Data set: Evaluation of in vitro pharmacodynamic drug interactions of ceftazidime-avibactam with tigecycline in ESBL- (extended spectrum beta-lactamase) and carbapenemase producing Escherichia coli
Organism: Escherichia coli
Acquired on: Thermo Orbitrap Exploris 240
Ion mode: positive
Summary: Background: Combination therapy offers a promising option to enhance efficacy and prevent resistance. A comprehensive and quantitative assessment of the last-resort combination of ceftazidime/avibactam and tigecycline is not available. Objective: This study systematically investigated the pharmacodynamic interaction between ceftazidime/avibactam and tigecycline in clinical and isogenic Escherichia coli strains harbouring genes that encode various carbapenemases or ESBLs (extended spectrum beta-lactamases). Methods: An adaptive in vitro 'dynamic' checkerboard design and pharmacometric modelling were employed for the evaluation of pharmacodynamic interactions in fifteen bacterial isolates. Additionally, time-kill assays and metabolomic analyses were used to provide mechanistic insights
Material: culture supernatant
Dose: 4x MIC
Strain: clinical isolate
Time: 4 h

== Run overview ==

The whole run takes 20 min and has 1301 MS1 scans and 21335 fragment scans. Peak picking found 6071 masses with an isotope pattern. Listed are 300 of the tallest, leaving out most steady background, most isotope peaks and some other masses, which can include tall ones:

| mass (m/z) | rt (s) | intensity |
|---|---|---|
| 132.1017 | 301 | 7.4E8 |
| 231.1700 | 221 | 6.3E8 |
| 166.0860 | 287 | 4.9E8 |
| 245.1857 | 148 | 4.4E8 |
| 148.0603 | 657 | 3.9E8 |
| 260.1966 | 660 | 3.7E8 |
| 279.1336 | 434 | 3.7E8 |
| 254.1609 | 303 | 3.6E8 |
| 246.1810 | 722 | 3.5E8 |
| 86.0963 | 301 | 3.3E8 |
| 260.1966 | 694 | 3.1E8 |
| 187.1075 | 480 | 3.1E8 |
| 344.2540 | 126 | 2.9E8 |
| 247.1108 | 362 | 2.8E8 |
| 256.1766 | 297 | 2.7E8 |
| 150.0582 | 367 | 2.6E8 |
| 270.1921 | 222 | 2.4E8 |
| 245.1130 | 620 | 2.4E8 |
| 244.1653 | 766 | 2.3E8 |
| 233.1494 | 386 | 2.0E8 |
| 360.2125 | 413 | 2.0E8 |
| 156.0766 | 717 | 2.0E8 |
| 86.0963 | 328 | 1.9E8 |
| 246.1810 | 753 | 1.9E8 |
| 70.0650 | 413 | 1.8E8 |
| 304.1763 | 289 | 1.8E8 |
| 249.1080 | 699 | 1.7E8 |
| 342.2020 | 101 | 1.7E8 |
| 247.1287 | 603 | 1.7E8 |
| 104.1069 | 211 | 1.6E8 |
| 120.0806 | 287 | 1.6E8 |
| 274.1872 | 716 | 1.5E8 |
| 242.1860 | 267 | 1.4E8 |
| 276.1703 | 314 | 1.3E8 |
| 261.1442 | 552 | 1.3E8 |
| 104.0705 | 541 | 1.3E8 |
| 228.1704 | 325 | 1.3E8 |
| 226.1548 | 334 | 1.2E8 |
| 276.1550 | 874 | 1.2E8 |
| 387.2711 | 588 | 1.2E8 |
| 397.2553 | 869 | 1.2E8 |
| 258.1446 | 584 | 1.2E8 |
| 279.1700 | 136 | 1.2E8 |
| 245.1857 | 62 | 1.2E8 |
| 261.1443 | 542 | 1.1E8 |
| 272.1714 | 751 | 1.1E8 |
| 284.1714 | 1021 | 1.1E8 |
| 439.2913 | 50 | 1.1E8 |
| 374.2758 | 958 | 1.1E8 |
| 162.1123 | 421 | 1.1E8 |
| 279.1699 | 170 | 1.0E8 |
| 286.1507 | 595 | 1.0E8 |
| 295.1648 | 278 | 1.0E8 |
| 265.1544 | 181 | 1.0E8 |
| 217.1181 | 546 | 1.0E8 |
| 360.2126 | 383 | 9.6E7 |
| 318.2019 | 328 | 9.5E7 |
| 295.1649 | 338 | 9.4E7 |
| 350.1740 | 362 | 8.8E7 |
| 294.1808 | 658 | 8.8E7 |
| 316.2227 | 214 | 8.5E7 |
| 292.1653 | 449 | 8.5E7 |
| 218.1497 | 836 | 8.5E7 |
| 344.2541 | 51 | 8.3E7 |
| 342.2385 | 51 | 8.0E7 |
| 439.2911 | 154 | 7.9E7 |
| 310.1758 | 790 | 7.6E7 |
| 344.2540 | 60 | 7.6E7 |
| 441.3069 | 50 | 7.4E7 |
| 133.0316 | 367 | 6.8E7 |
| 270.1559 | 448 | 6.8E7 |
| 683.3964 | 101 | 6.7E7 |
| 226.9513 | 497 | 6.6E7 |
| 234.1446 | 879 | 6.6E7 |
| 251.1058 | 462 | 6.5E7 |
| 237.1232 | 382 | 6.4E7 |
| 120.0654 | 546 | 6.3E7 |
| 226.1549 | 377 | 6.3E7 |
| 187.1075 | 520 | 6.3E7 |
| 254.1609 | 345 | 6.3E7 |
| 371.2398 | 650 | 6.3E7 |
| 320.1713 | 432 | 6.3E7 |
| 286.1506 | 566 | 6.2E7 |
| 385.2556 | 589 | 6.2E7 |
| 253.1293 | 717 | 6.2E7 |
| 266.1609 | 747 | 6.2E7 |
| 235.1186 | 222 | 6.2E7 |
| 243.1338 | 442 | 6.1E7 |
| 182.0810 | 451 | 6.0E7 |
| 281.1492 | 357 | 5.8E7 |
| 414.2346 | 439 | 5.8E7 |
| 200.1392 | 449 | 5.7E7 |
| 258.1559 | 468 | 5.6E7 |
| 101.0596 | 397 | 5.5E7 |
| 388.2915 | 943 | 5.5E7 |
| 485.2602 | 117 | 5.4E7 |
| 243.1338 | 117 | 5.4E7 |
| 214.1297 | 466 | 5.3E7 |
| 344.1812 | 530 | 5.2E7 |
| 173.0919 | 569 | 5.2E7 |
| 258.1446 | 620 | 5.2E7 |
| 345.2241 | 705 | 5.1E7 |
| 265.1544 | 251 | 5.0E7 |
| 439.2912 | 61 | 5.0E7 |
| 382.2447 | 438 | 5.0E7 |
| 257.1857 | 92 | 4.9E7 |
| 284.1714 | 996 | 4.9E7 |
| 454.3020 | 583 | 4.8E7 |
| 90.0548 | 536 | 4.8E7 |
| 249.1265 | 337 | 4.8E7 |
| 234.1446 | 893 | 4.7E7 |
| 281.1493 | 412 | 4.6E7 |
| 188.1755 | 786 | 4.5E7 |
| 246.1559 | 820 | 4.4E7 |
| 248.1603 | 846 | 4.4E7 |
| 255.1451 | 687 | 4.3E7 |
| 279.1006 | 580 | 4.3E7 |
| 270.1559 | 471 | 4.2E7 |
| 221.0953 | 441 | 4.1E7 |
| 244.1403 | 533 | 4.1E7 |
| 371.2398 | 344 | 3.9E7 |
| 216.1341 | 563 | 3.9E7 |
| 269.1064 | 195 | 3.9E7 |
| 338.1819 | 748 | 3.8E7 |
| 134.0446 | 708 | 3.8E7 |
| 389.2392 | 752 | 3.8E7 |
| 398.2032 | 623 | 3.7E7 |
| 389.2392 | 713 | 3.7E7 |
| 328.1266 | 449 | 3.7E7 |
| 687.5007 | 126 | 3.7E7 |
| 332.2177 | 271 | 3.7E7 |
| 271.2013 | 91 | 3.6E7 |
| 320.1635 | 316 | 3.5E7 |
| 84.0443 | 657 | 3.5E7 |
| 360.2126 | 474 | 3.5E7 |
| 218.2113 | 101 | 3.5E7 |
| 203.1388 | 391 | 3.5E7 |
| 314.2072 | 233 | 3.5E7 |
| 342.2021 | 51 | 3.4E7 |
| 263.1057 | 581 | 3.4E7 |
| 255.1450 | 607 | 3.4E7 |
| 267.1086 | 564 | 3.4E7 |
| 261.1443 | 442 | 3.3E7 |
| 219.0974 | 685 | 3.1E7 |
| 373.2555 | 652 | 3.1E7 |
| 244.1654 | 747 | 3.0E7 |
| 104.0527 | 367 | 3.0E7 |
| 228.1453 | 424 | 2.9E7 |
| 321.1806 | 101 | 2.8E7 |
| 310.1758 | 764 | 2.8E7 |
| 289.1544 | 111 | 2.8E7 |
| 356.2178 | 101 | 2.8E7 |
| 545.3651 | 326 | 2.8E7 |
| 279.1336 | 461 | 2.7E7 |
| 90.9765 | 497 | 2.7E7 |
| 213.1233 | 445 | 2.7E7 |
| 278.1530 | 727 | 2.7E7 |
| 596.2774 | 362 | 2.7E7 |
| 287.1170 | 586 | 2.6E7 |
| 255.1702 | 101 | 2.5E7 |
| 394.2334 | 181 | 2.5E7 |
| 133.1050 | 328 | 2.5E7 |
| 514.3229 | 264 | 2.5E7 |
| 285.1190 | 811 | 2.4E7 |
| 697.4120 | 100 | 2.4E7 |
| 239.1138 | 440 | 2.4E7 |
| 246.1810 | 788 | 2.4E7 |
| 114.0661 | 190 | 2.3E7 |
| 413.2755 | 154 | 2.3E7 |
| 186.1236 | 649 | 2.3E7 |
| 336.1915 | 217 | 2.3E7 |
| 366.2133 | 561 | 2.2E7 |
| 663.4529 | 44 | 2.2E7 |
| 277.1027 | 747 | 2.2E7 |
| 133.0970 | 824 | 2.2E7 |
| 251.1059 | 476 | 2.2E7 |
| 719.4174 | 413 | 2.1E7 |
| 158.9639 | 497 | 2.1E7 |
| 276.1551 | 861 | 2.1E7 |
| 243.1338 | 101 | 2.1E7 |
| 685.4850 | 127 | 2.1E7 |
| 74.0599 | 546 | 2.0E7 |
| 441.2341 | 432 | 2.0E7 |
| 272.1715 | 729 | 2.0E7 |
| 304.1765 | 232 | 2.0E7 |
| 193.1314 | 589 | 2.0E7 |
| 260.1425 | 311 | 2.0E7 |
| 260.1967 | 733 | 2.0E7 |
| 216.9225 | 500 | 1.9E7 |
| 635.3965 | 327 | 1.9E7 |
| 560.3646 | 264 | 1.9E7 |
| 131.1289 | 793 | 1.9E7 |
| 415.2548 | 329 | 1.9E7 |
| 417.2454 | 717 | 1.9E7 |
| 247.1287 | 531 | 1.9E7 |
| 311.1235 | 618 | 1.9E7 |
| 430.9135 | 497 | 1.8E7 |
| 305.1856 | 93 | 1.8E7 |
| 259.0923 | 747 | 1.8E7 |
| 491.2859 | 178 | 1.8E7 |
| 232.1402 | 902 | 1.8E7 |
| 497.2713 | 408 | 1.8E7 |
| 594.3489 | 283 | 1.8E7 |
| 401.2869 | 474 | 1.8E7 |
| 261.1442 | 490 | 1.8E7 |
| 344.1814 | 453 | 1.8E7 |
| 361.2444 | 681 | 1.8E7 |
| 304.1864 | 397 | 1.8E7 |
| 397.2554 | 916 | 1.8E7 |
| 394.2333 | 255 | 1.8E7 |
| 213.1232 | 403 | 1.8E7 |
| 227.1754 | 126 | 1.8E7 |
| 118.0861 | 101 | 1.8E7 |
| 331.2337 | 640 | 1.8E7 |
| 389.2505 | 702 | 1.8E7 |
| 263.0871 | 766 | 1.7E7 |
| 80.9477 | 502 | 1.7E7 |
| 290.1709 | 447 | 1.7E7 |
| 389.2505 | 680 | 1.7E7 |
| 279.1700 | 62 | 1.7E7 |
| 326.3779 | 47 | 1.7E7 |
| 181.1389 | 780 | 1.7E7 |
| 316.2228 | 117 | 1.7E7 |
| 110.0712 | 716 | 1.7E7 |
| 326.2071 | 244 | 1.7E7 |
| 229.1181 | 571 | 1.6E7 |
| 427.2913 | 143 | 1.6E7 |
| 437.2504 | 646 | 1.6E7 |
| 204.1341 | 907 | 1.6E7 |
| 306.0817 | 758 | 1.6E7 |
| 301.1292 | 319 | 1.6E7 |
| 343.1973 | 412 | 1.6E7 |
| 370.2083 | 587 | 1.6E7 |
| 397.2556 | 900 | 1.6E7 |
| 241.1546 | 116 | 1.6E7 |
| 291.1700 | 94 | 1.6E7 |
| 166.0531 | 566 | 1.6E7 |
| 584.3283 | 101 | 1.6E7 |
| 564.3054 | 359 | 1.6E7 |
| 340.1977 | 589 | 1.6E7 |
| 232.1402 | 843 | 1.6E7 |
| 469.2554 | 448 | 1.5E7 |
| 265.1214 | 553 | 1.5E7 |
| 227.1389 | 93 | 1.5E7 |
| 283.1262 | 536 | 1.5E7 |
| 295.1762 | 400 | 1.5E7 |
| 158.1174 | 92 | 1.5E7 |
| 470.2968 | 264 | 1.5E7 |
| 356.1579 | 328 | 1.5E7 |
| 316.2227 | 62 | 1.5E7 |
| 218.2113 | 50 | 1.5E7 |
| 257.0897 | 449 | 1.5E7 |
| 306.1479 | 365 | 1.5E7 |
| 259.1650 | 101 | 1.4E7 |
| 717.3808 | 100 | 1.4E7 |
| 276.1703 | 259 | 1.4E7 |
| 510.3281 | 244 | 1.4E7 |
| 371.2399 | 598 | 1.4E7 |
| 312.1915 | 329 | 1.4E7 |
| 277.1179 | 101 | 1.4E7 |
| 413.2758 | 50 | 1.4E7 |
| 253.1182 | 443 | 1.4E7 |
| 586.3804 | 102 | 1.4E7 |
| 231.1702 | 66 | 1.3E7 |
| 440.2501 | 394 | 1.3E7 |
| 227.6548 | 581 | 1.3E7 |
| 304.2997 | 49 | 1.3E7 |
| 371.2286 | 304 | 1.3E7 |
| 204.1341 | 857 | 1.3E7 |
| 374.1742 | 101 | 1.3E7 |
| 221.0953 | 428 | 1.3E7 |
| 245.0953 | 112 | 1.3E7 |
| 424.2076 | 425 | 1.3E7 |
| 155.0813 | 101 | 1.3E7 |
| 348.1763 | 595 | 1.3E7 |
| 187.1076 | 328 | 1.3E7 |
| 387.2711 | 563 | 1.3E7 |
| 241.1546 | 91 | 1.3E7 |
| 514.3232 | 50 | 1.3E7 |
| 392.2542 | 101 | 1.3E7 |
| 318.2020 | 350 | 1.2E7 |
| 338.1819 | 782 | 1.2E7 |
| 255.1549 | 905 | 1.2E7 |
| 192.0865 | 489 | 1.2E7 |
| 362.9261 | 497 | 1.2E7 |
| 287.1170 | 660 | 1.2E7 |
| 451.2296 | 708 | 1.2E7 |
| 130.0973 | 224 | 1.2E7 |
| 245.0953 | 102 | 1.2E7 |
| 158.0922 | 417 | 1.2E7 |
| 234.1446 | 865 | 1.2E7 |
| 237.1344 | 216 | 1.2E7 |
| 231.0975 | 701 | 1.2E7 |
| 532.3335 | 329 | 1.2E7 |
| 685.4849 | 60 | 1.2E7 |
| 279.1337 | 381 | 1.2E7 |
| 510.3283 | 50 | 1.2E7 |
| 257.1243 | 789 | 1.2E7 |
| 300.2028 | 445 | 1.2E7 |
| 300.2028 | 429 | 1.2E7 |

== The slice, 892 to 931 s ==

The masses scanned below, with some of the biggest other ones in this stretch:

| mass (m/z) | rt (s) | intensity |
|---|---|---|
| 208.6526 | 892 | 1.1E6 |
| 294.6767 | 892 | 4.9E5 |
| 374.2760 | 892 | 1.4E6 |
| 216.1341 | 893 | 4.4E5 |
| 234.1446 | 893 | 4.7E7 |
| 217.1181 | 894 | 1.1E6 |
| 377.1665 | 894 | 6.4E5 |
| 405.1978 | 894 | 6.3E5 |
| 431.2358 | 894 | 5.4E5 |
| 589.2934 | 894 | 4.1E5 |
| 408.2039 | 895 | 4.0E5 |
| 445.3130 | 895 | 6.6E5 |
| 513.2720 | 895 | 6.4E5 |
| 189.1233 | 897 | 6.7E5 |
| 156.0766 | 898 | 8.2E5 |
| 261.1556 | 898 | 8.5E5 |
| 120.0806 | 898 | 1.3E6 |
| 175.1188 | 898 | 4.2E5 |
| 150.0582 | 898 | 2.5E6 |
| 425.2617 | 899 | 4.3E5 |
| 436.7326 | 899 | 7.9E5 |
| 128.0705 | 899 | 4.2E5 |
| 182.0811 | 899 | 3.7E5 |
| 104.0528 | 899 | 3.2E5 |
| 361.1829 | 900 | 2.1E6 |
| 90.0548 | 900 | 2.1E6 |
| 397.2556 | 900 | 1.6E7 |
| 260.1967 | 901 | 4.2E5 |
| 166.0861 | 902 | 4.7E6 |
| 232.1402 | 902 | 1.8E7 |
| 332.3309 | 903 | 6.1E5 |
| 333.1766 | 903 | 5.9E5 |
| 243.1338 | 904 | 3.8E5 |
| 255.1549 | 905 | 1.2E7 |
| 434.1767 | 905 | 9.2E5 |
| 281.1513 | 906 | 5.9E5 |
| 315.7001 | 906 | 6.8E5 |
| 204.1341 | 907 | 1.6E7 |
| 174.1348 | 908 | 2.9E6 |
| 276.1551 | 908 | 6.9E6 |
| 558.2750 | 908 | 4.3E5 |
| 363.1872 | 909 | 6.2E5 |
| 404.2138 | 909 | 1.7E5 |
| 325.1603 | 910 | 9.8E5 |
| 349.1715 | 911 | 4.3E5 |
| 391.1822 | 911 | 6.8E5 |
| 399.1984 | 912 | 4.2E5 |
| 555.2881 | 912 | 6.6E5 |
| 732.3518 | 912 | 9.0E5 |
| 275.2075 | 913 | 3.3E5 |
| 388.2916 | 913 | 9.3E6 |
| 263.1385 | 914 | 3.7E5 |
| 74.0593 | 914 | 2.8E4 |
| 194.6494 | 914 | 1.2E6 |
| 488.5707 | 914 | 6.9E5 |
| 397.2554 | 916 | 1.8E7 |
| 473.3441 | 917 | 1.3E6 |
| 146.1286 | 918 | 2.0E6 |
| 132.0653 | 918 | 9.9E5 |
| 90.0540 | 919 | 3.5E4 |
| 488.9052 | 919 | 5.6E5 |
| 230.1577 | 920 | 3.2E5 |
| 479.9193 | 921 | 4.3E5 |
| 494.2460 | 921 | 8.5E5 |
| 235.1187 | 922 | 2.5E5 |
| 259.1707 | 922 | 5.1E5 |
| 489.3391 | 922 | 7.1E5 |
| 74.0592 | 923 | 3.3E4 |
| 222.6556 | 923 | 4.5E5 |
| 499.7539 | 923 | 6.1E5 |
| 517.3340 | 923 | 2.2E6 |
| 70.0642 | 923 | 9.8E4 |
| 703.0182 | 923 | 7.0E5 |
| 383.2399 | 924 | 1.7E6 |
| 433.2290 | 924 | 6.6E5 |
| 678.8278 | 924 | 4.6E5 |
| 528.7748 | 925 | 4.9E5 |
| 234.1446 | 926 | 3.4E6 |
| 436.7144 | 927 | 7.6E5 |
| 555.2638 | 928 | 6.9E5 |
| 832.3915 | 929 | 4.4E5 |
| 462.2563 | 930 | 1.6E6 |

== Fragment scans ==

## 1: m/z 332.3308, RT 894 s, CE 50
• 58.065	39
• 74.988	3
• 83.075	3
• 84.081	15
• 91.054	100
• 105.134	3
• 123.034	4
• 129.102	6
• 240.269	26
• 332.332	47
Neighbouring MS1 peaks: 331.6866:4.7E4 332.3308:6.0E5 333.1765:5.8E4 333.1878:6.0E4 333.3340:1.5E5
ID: Ion formula C23H42N+; adduct and structure open. Likely class: Benzene and substituted derivatives.
Peaks:
332.332 precursor
240.269 C16H34N+
91.054 C7H7+
84.081 C5H10N+
58.065 C3H8N+

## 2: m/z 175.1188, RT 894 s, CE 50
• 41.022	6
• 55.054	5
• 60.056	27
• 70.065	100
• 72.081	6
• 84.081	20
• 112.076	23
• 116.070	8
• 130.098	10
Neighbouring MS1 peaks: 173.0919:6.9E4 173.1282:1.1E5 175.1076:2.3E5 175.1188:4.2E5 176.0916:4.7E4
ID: Formula C6H14N4O2, ion [M+H]+. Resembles Arginine (N=C(N)NCCCC(N)C(=O)O) but not peak for peak; possibly an isomer. Belongs to Carboxylic acids and derivatives.
Peaks:
130.098 C5H12N3O+
116.070 C5H10NO2+
72.081 C4H10N+
70.065 C4H8N+

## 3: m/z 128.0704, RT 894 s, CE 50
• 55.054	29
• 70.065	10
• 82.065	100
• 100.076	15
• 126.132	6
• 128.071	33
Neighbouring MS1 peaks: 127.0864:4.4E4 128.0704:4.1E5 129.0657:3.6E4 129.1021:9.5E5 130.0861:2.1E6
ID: Ion formula C6H10NO2+; adduct and structure open.
Peaks:
128.071 precursor
100.076 C5H10NO+
82.065 C5H8N+
70.065 C4H8N+
55.054 C4H7+
Structure candidates, most likely first:
0.31 O=C(O)C1=NCCCC1 as [M+H]+
0.07 Isoguvacine, O=C(O)C1=CCNCC1 as [M+H]+
0.04 O=C(O)C1CCC(O)CN1 as [M+H-H2O]+
0.04 4-Methylene-proline, C=C1CNC(C(=O)O)C1 as [M+H]+
0.54 none of these

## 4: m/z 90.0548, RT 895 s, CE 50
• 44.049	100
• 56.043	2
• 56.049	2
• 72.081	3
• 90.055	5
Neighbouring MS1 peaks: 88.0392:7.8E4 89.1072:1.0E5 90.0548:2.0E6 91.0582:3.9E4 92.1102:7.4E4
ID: Ion formula C3H8NO2+; adduct and structure open.
Peaks:
90.055 precursor
44.049 C2H6N+
Structure candidates for C3H7NO2 [M+H]+, most likely first:
0.05 Alanine, CC(N)C(=O)O
0.04 Sarcosine, CNCC(=O)O
0.04 beta-Alanine, NCCC(=O)O
0.87 none of these

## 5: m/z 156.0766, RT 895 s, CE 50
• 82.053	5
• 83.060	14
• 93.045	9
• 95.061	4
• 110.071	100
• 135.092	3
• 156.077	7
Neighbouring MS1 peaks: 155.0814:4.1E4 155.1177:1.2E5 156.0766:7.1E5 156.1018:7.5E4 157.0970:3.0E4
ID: Level 2: histidine | C6H9N3O2 | [M+H]+ | NC(Cc1cnc[nH]1)C(=O)O.
Peaks:
156.077 precursor
110.071 C5H8N3+ histidine immonium
95.061 C5H7N2+
93.045 C5H5N2+
83.060 C4H7N2+ (piece *Cc1cnc[nH]1)

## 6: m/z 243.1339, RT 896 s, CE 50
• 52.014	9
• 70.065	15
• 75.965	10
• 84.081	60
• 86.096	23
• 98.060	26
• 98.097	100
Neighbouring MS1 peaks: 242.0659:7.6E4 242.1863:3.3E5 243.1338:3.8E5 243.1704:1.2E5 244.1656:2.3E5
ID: Ion formula C11H19N2O4+; adduct and structure open.
Peaks:
98.097 C6H12N+
98.060 C5H8NO+
86.096 C5H12N+
84.081 C5H10N+
70.065 C4H8N+

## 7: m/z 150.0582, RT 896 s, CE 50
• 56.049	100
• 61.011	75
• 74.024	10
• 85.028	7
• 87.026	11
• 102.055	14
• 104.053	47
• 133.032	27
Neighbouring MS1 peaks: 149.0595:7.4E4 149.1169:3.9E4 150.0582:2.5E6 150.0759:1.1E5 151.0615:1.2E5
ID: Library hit: Methionine; C5H11NO2S; [M+H]+; CSCCC(N)C(=O)O.
Peaks:
133.032 C5H9O2S+
104.053 C4H10NS+
102.055 C4H8NO2+
87.026 C4H7S+
85.028 C4H5O2+
74.024 C2H4NO2+
61.011 C2H5S+
56.049 C3H6N+

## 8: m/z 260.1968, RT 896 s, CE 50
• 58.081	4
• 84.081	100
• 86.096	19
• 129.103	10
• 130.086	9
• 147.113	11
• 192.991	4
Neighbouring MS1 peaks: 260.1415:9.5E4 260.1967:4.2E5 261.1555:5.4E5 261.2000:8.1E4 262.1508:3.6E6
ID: [M+H]+, C12H25N3O3, CC(C)CC(NC(=O)C(N)CCCCN)C(=O)O, H-Lys-Leu-OH [level 2] The spectrum does not separate it from Lysyl-Isoleucine (CCC(C)C(NC(=O)C(N)CCCCN)C(=O)O).
Peaks:
147.113 C6H15N2O2+
130.086 C6H12NO2+
129.103 C6H13N2O+
86.096 C5H12N+
84.081 C5H10N+

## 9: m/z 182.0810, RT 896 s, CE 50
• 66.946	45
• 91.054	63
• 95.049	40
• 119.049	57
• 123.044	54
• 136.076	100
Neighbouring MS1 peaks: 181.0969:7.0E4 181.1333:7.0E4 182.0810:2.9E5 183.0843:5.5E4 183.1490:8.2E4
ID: C9H11NO3, seen as [M+H]+. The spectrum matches Tyrosine, NC(Cc1ccc(O)cc1)C(=O)O (MSI level 2). Compound class: Organic acids and derivatives > Carboxylic acids and derivatives.
Peaks:
136.076 C8H10NO+ tyrosine immonium
123.044 C7H7O2+
119.049 C8H7O+
95.049 C6H7O+ (piece *c1ccc(O)cc1)
91.054 C7H7+ benzyl/tropylium

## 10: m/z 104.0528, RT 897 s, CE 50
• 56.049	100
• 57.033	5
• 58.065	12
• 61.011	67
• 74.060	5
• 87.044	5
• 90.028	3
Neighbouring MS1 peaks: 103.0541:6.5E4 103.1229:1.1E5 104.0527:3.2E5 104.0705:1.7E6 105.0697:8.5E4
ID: Ion formula C4H10NS+; adduct and structure open. Possibly formed in the source.
Peaks:
61.011 C2H5S+
58.065 C3H8N+
56.049 C3H6N+

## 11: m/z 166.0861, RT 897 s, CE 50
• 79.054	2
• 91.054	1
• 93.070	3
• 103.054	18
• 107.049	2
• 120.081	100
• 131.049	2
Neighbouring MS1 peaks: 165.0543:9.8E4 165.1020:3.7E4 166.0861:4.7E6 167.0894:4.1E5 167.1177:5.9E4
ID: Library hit: Phenylalanine; C9H11NO2; [M+H]+; NC(Cc1ccccc1)C(=O)O.
Peaks:
131.049 C9H7O+
120.081 C8H10N+
107.049 C7H7O+
103.054 C8H7+
93.070 C7H9+
91.054 C7H7+
79.054 C6H7+

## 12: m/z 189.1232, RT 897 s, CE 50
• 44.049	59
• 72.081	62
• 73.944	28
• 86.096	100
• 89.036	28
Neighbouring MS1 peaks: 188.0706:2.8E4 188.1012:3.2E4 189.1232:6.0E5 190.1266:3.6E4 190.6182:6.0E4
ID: Ion formula C8H17N2O3+; adduct and structure open. Likely class: Carboxylic acids and derivatives. Possibly formed in the source.
Peaks:
86.096 C5H12N+
72.081 C4H10N+
44.049 C2H6N+

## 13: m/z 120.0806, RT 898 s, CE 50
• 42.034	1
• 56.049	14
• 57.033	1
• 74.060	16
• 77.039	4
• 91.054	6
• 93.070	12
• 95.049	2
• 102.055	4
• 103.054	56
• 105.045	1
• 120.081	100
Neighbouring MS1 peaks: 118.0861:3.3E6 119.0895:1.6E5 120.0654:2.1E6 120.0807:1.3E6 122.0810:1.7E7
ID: Ion formula C8H10N+; adduct and structure open. Possibly formed in the source.
Peaks:
120.081 precursor
103.054 C8H7+
93.070 C7H9+
91.054 C7H7+
77.039 C6H5+
56.049 C3H6N+

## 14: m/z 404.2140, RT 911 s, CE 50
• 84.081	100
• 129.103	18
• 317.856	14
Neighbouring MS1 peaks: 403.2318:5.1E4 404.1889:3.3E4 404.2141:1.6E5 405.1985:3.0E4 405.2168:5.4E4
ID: Ion formula probably C16H30N5O7+. This ion alone may not settle the call.
Peaks:
84.081 C5H10N+

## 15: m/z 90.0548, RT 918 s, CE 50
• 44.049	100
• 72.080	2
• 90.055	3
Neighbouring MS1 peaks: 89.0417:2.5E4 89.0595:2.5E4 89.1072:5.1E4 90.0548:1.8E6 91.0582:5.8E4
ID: Tentatively Alanine, CC(N)C(=O)O (C3H7NO2, [M+H]+).
Peaks:
90.055 precursor
44.049 C2H6N+
Structure candidates for C3H7NO2 [M+H]+, most likely first:
0.51 Alanine, CC(N)C(=O)O
0.13 Sarcosine, CNCC(=O)O
0.36 none of these

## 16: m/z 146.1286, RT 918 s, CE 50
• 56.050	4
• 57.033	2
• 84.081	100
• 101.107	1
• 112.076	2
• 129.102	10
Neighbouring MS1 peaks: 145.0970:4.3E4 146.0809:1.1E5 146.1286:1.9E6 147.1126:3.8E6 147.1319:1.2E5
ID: Tentatively Lysinamide, NCCCCC(N)C(N)=O (C6H15N3O, [M+H]+). Likely class: Carboxylic acids and derivatives.
Peaks:
129.102 C6H13N2O+
84.081 C5H10N+
Structure candidates for C6H15N3O [M+H]+, most likely first:
0.67 Lysinamide, NCCCCC(N)C(N)=O
0.33 none of these

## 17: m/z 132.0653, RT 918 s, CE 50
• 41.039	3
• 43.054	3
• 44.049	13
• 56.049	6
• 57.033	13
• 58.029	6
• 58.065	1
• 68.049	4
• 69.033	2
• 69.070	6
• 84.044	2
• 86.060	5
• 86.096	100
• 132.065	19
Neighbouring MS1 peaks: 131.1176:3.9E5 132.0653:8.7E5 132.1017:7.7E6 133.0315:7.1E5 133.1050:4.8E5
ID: Ion formula C5H10NO3+; adduct and structure open. Much of the strong signal is not assigned to this ion. The spectrum may be mixed.

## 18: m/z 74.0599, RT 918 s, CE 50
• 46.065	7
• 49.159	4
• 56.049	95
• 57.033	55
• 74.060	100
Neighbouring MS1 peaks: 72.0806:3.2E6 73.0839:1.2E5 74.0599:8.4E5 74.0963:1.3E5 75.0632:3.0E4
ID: Ion C3H8NO+, likely [M+H]+ of C3H7NO; structure open.
Peaks:
74.060 precursor
57.033 C3H5O+
56.049 C3H6N+
46.065 C2H8N+
Structure candidates for C3H7NO [M+H]+, most likely first:
0.39 Aminoacetone, CC(=O)CN
0.09 Propanamide, CCC(N)=O
0.03 2-aminoprop-2-en-1-ol, C=C(N)CO
0.49 none of these

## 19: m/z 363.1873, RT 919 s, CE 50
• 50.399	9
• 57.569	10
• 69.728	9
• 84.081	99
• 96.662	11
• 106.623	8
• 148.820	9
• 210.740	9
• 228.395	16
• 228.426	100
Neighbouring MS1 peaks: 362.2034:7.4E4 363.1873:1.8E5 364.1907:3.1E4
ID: Ion formula C14H27N4O7+; adduct and structure open. A better scan would help confirm this. Much of the strong signal is not assigned to this ion.

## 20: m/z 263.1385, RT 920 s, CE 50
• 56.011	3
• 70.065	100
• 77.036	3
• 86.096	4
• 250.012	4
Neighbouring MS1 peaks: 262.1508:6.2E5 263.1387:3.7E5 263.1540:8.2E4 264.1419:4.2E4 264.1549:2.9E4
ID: Ion C14H19N2O3+, likely [M+H]+ of C14H18N2O3; structure open. A better scan would help confirm this.
Peaks:
86.096 C5H12N+
70.065 C4H8N+

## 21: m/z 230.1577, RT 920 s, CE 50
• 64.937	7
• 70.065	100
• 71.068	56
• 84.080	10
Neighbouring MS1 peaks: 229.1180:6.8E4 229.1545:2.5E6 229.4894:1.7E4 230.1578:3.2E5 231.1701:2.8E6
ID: Ion formula C11H21N2O3+; adduct and structure open. What was isolated is the M+1 isotope of that ion.

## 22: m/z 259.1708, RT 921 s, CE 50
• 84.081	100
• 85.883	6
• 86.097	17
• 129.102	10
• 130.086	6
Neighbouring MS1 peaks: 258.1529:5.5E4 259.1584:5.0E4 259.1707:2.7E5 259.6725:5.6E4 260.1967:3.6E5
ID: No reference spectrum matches. No confident formula.

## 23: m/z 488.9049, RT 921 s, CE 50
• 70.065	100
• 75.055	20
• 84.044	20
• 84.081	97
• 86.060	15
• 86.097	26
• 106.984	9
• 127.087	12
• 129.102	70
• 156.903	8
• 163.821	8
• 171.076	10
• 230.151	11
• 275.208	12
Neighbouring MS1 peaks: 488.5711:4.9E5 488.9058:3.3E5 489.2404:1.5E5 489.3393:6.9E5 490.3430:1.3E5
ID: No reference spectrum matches. No confident formula. Low-mass fragments fit 171.076 C7H11N2O3+, 129.102 C6H13N2O+, 86.097 C5H12N+, 86.060 C4H8NO+, 84.081 C5H10N+, 84.044 C4H6NO+, 75.055 C2H7N2O+, 70.065 C4H8N+. The spectrum may be mixed.

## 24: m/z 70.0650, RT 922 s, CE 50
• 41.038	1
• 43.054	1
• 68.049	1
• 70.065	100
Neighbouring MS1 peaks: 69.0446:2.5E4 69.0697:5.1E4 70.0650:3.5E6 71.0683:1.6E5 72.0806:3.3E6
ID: Ion formula C4H8N+; adduct and structure open.
Peaks:
70.065 precursor
43.054 C3H7+
41.038 C3H5+

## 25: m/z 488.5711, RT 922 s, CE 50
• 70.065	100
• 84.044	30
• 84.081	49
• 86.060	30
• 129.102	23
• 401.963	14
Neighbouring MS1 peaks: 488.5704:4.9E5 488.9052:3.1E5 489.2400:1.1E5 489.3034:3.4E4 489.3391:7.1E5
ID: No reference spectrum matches. No confident formula. Low-mass fragments fit 129.102 C6H13N2O+, 86.060 C4H8NO+, 84.081 C5H10N+, 84.044 C4H6NO+, 70.065 C4H8N+.

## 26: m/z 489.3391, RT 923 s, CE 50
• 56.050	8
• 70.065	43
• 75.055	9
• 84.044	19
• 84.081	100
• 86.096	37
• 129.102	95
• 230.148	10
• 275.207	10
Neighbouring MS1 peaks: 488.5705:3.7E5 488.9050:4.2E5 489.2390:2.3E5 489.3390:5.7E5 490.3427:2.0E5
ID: Ion C22H45N6O6+, likely [M+H]+ of C22H44N6O6; structure open. Likely class: Polypeptides. The spectrum may be mixed.
Peaks:
275.207 C12H27N4O3+
129.102 C6H13N2O+
86.096 C5H12N+
84.081 C5H10N+
84.044 C4H6NO+
75.055 C2H7N2O+
70.065 C4H8N+
56.050 C3H6N+

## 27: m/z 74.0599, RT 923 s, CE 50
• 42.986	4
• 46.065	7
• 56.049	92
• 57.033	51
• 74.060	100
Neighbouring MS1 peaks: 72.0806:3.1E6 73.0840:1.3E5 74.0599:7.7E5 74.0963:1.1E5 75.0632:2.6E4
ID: Ion C3H8NO+, likely [M+H]+ of C3H7NO; structure open.
Peaks:
74.060 precursor
57.033 C3H5O+
56.049 C3H6N+
46.065 C2H8N+
Structure candidates for C3H7NO [M+H]+, most likely first:
0.39 Aminoacetone, CC(=O)CN
0.09 Propanamide, CCC(N)=O
0.03 2-aminoprop-2-en-1-ol, C=C(N)CO
0.49 none of these

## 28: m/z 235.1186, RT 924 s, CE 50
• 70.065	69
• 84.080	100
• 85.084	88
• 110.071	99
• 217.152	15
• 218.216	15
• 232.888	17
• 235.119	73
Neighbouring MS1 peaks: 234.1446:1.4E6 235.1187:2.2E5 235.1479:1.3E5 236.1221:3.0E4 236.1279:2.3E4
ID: Likely Cyclo(his-pro), O=C1C(Cc2cnc[nH]2)N=C(O)C2CCCN12 (C11H14N4O2, [M+H]+).
Peaks:
235.119 precursor
110.071 C5H8N3+ histidine immonium
84.080 C5H10N+
70.065 C4H8N+ pyrrolinium (proline/pyrrolidine immonium)
Structure candidates for C11H14N4O2 [M+H]+, most likely first:
0.87 Cyclo(his-pro), O=C1C(Cc2cnc[nH]2)N=C(O)C2CCCN12
0.13 none of these

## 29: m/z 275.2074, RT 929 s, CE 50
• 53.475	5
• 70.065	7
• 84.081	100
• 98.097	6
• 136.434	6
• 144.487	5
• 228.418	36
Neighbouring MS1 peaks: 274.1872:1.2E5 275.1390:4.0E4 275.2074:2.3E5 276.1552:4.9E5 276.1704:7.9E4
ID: Ion C12H27N4O3+, likely [M+H]+ of C12H26N4O3; structure open. Likely class: Carboxylic acids and derivatives.
Peaks:
98.097 C6H12N+
84.081 C5H10N+
70.065 C4H8N+

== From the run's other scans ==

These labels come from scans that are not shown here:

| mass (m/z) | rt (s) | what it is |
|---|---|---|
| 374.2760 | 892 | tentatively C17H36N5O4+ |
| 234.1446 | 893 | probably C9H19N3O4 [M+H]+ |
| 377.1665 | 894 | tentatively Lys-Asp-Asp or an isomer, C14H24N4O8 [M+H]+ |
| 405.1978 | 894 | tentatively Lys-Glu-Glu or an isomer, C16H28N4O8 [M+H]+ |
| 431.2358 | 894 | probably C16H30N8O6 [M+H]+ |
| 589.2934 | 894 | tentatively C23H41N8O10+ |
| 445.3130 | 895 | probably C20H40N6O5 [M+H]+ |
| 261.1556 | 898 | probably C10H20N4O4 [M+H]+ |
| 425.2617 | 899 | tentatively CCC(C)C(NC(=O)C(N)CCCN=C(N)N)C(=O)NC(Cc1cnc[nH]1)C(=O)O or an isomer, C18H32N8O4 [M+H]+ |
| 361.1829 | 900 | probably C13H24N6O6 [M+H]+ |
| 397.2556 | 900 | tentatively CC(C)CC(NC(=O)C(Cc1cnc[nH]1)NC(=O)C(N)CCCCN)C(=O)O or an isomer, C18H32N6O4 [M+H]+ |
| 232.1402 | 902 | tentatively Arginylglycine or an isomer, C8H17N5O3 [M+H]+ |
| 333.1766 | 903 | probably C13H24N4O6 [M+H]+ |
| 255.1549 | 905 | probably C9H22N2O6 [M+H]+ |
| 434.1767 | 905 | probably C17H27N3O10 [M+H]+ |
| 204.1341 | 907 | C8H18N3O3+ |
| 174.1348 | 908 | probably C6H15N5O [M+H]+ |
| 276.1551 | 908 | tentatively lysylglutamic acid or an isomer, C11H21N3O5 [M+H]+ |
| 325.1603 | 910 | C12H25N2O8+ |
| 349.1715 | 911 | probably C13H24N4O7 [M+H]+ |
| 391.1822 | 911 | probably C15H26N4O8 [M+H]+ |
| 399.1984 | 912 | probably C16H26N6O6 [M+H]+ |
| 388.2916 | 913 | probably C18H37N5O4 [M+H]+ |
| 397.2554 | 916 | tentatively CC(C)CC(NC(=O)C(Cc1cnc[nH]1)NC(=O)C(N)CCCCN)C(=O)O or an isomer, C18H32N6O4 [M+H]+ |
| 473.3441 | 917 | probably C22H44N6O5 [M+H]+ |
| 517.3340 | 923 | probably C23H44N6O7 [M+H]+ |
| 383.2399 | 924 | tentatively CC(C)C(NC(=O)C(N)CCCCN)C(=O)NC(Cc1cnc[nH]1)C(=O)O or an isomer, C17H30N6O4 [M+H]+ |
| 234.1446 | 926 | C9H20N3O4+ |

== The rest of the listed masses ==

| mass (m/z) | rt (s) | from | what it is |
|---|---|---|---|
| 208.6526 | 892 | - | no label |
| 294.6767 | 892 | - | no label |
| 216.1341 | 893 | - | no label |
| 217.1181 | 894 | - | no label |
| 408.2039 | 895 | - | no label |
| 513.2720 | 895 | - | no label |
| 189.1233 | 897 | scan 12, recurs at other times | C8H17N2O3+ (perhaps background, or a peak's tail) |
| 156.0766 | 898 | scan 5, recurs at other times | putatively histidine, C6H9N3O2 [M+H]+ (perhaps background, or a peak's tail) |
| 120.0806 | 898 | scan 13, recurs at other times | C8H10N+ (perhaps background, or a peak's tail) |
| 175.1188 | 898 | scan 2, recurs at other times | tentatively Arginine or an isomer, C6H14N4O2 [M+H]+ (perhaps background, or a peak's tail) |
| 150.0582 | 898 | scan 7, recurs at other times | putatively Methionine, C5H11NO2S [M+H]+ (perhaps background, or a peak's tail) |
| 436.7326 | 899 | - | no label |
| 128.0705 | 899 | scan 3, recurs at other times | C6H10NO2+ (perhaps background, or a peak's tail) |
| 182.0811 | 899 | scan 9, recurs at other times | putatively Tyrosine, C9H11NO3 [M+H]+ (perhaps background, or a peak's tail) |
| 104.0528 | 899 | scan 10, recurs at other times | C4H10NS+ (perhaps background, or a peak's tail) |
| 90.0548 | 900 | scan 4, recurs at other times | C3H8NO2+ (perhaps background, or a peak's tail) |
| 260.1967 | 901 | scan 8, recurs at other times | putatively H-Lys-Leu-OH or an isomer, C12H25N3O3 [M+H]+ (perhaps background, or a peak's tail) |
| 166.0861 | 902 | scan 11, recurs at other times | putatively Phenylalanine, C9H11NO2 [M+H]+ (perhaps background, or a peak's tail) |
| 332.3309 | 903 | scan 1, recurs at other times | C23H42N+ (perhaps background, or a peak's tail) |
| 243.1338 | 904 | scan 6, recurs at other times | C11H19N2O4+ (perhaps background, or a peak's tail) |
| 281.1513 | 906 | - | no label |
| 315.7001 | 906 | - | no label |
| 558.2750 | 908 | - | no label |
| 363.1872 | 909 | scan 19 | probably C14H27N4O7+ (the spectrum may be mixed) |
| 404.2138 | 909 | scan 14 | tentatively C16H30N5O7+ |
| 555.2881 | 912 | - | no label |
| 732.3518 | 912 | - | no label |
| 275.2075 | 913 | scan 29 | probably C12H26N4O3 [M+H]+ |
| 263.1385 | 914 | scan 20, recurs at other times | probably C14H18N2O3 [M+H]+ (perhaps background, or a peak's tail) |
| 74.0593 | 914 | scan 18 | probably C3H7NO [M+H]+ |
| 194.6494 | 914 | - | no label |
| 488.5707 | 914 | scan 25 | no label |
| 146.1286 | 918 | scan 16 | tentatively Lysinamide, C6H15N3O [M+H]+ |
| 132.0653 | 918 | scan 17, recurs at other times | probably C5H10NO3+ (the spectrum may be mixed) (perhaps background, or a peak's tail) |
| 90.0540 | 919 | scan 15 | tentatively Alanine, C3H7NO2 [M+H]+ |
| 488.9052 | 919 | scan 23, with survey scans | probably an isotope peak of 488.5707 |
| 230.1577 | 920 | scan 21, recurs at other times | perhaps an isotope peak of C11H21N2O3+ (perhaps background, or a peak's tail) |
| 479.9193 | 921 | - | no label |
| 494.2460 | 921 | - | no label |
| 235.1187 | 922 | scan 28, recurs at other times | likely Cyclo(his-pro), C11H14N4O2 [M+H]+ (perhaps background, or a peak's tail) |
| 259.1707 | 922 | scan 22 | no label |
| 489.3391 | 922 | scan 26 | probably C22H44N6O6 [M+H]+ (the spectrum may be mixed) |
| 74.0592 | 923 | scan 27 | probably C3H7NO [M+H]+ |
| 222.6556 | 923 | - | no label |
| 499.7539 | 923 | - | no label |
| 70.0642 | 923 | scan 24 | C4H8N+ |
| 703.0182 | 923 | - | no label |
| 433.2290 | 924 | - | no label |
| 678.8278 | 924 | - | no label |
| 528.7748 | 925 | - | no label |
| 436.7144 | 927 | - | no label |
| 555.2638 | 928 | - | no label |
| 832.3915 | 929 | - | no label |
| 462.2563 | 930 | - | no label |